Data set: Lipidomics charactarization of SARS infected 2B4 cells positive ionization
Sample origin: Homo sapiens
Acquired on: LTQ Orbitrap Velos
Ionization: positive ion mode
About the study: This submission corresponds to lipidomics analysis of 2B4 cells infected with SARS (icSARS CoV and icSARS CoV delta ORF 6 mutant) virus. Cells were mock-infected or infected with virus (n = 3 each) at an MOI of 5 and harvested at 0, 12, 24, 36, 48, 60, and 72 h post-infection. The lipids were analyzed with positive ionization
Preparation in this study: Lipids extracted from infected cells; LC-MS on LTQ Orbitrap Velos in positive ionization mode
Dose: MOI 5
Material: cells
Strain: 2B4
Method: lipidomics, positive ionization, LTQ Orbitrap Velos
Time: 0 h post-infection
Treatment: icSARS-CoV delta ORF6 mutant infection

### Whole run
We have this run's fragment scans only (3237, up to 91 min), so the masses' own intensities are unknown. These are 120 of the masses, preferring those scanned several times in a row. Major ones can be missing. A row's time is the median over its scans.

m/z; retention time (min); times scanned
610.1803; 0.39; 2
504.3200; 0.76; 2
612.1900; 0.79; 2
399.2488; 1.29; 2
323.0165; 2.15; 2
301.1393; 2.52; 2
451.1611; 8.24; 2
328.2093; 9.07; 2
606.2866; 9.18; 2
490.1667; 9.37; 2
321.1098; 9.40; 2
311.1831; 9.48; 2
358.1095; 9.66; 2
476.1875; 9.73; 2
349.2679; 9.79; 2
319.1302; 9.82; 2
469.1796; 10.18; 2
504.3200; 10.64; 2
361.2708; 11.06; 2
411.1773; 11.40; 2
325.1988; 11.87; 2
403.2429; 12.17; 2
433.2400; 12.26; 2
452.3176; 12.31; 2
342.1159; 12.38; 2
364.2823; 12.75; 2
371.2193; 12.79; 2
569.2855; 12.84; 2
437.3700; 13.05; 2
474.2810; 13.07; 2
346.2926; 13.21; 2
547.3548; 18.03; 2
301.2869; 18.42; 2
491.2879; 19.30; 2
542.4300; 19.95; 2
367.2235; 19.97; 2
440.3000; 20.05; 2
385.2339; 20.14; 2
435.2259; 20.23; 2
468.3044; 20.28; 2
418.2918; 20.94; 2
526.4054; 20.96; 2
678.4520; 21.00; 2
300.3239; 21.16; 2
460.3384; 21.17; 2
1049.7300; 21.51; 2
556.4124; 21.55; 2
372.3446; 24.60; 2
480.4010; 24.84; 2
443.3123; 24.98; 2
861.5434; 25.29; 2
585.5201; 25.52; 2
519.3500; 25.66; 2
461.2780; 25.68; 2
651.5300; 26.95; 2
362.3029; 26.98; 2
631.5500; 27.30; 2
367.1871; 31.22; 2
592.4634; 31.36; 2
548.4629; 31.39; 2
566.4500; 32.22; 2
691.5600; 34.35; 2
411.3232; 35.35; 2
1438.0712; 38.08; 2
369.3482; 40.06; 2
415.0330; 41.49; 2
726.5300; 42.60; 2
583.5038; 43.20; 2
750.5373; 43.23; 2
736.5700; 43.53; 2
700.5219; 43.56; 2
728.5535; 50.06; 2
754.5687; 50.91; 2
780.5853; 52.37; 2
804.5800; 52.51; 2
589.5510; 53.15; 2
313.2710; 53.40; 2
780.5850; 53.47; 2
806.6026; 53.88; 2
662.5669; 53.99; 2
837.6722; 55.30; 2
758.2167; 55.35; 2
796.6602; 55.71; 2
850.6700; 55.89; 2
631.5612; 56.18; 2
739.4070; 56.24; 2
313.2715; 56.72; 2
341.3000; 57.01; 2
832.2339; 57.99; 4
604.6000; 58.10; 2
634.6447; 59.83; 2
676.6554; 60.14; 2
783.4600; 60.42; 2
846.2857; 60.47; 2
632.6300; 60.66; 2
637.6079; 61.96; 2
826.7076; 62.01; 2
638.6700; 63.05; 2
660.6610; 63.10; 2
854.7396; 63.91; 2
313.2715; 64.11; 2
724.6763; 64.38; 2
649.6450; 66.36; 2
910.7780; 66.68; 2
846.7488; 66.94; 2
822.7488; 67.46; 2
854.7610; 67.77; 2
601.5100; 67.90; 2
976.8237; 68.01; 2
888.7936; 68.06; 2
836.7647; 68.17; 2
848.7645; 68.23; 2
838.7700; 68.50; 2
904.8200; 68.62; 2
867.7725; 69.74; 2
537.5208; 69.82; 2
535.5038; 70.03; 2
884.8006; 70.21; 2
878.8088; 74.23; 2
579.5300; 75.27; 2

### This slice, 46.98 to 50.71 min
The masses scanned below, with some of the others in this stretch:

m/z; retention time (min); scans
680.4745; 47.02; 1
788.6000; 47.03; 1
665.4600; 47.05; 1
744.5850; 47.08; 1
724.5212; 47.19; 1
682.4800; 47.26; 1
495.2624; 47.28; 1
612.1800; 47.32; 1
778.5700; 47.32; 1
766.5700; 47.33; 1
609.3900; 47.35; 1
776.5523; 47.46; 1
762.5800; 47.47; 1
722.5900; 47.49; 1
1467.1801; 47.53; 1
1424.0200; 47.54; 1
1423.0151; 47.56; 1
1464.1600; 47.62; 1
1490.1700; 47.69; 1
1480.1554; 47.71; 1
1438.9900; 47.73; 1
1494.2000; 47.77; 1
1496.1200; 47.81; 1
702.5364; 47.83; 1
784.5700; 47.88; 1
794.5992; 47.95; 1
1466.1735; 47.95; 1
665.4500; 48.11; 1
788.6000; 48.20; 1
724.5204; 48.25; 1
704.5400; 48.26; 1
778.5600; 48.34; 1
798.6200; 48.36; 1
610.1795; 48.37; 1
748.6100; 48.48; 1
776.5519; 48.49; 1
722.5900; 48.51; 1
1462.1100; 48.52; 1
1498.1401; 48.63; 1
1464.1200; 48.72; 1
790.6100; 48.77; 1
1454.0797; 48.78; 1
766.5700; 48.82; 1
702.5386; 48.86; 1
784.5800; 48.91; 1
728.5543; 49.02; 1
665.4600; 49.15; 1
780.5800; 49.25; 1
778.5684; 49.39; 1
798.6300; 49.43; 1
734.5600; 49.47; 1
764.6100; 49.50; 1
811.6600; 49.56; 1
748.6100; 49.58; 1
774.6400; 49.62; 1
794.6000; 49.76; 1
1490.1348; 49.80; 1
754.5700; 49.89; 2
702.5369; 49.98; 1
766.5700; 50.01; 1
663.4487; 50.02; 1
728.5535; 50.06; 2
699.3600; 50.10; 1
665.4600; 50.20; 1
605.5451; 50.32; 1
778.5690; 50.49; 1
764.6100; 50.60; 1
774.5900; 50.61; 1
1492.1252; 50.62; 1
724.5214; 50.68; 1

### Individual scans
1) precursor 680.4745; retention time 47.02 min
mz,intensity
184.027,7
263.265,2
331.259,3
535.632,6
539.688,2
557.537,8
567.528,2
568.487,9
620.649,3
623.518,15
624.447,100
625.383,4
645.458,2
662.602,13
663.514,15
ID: Best ion formula, uncertain: C42H67NO4P+. Another ion of the same compound would help confirm this. Some main peaks are unassigned, so the spectrum may be mixed.

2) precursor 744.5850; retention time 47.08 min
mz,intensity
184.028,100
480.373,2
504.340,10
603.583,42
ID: Best ion formula, uncertain: C42H83NO7P+. A better scan would help confirm this.

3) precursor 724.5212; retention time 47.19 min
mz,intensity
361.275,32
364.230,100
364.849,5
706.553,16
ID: Best ion formula, uncertain: C41H75NO7P+.

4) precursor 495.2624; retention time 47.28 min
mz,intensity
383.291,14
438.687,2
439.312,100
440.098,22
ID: The ion is C30H40O4P+. A better scan would help confirm this. Some main peaks are unassigned, so the spectrum may be mixed.

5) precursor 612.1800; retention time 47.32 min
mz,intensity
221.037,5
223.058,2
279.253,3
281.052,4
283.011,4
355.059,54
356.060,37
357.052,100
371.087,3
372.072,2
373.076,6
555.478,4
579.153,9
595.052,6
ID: Likely siloxane background ion. A better scan would help confirm this.

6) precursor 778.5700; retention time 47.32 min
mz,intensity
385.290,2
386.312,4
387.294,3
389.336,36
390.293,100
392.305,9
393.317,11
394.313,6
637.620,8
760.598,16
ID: The ion is C45H81NO7P+. A better scan would help confirm this.

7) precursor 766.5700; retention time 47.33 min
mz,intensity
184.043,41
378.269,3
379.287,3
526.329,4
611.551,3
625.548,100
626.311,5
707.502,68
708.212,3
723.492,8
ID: Best ion formula, uncertain: C44H81NO7P+. A better scan would help confirm this.

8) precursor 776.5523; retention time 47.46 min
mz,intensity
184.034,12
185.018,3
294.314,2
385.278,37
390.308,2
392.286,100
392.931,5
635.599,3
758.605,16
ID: Best ion formula, uncertain: C45H79NO7P+. A better scan would help confirm this.

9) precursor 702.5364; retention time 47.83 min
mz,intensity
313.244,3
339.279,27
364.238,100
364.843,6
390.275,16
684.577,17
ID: Best ion formula, uncertain: C39H77NO7P+. A better scan would help confirm this.
Assigned peaks: 390.275 = C20H41NO4P+

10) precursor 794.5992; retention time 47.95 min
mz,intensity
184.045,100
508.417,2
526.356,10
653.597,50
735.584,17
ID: Best ion formula, uncertain: C46H85NO7P+. A better scan would help confirm this.

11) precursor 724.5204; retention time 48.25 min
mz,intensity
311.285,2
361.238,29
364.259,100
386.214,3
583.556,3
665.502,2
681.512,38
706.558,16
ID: Best ion formula, uncertain: C41H75NO7P+. Class: Glycerophospholipids.
Assigned peaks: 364.259 = C18H39NO4P+; 361.238 = C25H31NO+•

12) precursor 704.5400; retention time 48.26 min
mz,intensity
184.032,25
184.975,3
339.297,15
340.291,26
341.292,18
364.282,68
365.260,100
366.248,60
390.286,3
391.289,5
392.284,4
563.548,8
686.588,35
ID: Best ion formula, uncertain: C42H74NO7+. A better scan would help confirm this. Some main peaks are unassigned, so the spectrum may be mixed.

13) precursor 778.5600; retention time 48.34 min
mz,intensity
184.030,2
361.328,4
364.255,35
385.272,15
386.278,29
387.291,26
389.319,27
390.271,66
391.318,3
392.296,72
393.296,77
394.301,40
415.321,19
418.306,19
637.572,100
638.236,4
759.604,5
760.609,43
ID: Best ion formula, uncertain: C45H79NO7P+. What was isolated is the M+2 isotope of that ion.

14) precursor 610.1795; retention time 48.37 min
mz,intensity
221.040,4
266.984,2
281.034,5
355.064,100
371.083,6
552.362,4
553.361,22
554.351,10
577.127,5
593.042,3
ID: Likely siloxane background ion. A better scan would help confirm this.

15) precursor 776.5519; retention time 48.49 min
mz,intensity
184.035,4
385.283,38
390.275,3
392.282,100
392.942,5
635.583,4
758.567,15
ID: Best ion formula, uncertain: C45H79NO7P+.
Assigned peaks: 385.283 = C22H42O3P+; 184.035 = C4H11NO5P+

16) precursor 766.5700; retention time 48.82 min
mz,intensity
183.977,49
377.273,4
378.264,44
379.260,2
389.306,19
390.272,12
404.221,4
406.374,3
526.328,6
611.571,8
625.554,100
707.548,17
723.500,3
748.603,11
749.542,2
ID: Best ion formula, uncertain: C44H81NO7P+. Class: Glycerophospholipids.
Assigned peaks: 611.571 = C42H75O2+; 526.328 = C28H49NO6P+; 390.272 = C24H38O4+•; 389.306 = C28H39N+•

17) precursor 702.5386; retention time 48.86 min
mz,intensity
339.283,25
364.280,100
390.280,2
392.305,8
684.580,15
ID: Best ion formula, uncertain: C39H77NO7P+. A better scan would help confirm this.

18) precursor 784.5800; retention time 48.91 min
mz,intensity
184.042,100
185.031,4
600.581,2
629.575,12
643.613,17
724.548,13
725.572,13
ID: Ion C44H83NO8P+, likely [M+H]+ of C44H82NO8P; structure open. A better scan would help confirm this.

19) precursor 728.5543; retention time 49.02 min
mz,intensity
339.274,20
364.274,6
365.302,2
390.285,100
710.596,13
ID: Ion C41H79NO7P+, likely [M+H]+ of C41H78NO7P; structure open. Class: Glycerophospholipids. A better scan would help confirm this.

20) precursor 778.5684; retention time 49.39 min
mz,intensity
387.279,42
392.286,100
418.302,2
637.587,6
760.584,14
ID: Best ion formula, uncertain: C45H81NO7P+. A better scan would help confirm this.

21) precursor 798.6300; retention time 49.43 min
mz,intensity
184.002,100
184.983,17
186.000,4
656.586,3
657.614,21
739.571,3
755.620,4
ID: Best ion formula, uncertain: C46H89NO7P+. A better scan would help confirm this.

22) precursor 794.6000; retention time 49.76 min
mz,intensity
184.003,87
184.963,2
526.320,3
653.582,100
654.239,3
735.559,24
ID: Best ion formula, uncertain: C46H85NO7P+. A better scan would help confirm this.

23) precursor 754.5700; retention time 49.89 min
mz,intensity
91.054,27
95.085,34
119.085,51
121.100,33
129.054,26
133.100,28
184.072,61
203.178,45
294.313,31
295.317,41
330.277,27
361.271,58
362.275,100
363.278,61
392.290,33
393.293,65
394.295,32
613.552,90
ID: Losses from the precursor: C2H8NO4P to 613.552. Small ions: 133.100 C10H13+, 129.054 C6H9O3+, 121.100 C9H13+, 119.085 C9H11+, 95.085 C7H11+, 91.054 C7H7+.

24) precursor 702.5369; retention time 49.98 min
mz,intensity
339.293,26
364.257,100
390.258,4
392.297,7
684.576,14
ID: The ion is C39H77NO7P+. Class: Glycerophospholipids.
Assigned peaks: 364.257 = C22H36O4+•

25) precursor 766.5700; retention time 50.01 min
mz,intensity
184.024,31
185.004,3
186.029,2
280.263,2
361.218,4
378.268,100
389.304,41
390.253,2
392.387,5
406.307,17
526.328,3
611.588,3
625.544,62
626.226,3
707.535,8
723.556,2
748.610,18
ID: Best ion formula, uncertain: C44H81NO7P+.

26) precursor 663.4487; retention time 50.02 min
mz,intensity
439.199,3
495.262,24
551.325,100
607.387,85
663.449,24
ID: [M+H]+ of C42H63O4P; best candidate, uncertain: Tris(2,4-di-tert-butylphenyl)phosphate, CC(C)(C)c1ccc(OP(=O)(Oc2ccc(C(C)(C)C)cc2C(C)(C)C)Oc2ccc(C(C)(C)C)cc2C(C)(C)C)c(C(C)(C)C)c1. Class: Organic phosphoric acids and derivatives.
Candidates for C42H63O4P [M+H]+, with the chance of each: Tris(2,4-di-tert-butylphenyl)phosphate, CC(C)(C)c1ccc(OP(=O)(Oc2ccc(C(C)(C)C)cc2C(C)(C)C)Oc2ccc(C(C)(C)C)cc2C(C)(C)C)c(C(C)(C)C)c1, p=0.50; not listed, p=0.50
Assigned peaks: 663.449 = C42H64O4P+ precursor; 607.387 = C38H56O4P+; 551.325 = C34H48O4P+; 495.262 = C30H40O4P+

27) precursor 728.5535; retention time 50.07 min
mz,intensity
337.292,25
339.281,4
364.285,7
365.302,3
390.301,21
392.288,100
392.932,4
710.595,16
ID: Best ion formula, uncertain: C41H79NO7P+.

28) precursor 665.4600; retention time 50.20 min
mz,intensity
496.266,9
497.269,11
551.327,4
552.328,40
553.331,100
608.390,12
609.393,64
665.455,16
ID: Tentative formulas, best first: C38H65O9+ 0.11.

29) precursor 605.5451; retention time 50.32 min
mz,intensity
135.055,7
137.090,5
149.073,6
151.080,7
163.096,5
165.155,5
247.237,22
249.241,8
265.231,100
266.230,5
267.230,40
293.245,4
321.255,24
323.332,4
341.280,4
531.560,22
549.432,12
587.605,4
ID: Best ion formula, uncertain: C39H73O4+.

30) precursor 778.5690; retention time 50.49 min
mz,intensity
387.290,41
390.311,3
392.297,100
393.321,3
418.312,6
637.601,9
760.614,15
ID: The ion is C45H81NO7P+. A better scan would help confirm this.

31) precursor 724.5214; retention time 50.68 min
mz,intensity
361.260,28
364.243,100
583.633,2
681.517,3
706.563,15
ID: Best ion formula, uncertain: C41H75NO7P+. A better scan would help confirm this.

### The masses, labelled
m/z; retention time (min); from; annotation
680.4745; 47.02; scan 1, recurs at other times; tentatively C42H67NO4P+ (the spectrum may be mixed) (perhaps background, or a peak's tail)
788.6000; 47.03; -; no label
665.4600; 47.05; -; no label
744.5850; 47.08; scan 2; tentatively C42H83NO7P+
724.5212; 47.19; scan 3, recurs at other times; tentatively C41H75NO7P+ (perhaps background, or a peak's tail)
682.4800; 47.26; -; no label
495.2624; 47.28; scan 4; probably C30H40O4P+ (the spectrum may be mixed)
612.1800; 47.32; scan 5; probably a siloxane background ion
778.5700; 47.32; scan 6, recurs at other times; probably C45H81NO7P+ (perhaps background, or a peak's tail)
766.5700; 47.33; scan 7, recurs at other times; tentatively C44H81NO7P+ (perhaps background, or a peak's tail)
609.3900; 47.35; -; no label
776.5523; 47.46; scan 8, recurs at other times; tentatively C45H79NO7P+ (perhaps background, or a peak's tail)
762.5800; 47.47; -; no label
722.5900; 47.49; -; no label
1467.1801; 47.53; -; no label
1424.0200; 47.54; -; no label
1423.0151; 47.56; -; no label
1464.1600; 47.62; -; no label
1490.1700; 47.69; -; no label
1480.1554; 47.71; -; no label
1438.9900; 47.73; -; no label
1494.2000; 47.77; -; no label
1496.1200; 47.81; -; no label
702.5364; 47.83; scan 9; tentatively C39H77NO7P+
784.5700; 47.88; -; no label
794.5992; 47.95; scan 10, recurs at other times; tentatively C46H85NO7P+ (perhaps background, or a peak's tail)
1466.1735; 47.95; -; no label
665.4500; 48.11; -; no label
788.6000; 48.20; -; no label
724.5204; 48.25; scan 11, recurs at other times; tentatively C41H75NO7P+ (perhaps background, or a peak's tail)
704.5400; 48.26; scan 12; tentatively C42H74NO7+ (the spectrum may be mixed)
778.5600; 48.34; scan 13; perhaps an isotope peak of C45H79NO7P+
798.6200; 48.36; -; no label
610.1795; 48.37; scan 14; probably a siloxane background ion
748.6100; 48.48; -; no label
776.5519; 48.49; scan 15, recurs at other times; tentatively C45H79NO7P+ (perhaps background, or a peak's tail)
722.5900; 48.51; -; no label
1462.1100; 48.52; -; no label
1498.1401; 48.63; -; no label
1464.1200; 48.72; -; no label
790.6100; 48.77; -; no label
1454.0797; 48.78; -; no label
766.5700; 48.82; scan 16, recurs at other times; tentatively C44H81NO7P+ (perhaps background, or a peak's tail)
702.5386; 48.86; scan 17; tentatively C39H77NO7P+
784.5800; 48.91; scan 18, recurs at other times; probably C44H82NO8P [M+H]+ (perhaps background, or a peak's tail)
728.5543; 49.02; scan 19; probably C41H78NO7P [M+H]+
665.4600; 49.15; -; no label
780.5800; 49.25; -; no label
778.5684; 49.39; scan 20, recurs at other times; tentatively C45H81NO7P+ (perhaps background, or a peak's tail)
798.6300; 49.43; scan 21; tentatively C46H89NO7P+
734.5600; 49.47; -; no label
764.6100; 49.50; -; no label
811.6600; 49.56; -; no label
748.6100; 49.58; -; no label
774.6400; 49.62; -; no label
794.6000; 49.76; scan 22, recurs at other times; tentatively C46H85NO7P+ (perhaps background, or a peak's tail)
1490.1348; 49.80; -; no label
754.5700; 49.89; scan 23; no label
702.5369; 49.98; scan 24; C39H77NO7P+
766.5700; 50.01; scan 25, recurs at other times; tentatively C44H81NO7P+ (perhaps background, or a peak's tail)
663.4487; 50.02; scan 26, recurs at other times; tentatively Tris(2,4-di-tert-butylphenyl)phosphate, C42H63O4P [M+H]+, usually a lab contaminant (perhaps background, or a peak's tail)
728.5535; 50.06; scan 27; tentatively C41H79NO7P+
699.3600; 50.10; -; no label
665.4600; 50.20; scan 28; no label
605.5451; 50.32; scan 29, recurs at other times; tentatively C39H73O4+ (perhaps background, or a peak's tail)
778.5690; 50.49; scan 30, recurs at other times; probably C45H81NO7P+ (perhaps background, or a peak's tail)
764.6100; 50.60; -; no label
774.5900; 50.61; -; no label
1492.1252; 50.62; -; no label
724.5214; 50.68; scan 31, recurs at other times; tentatively C41H75NO7P+ (perhaps background, or a peak's tail)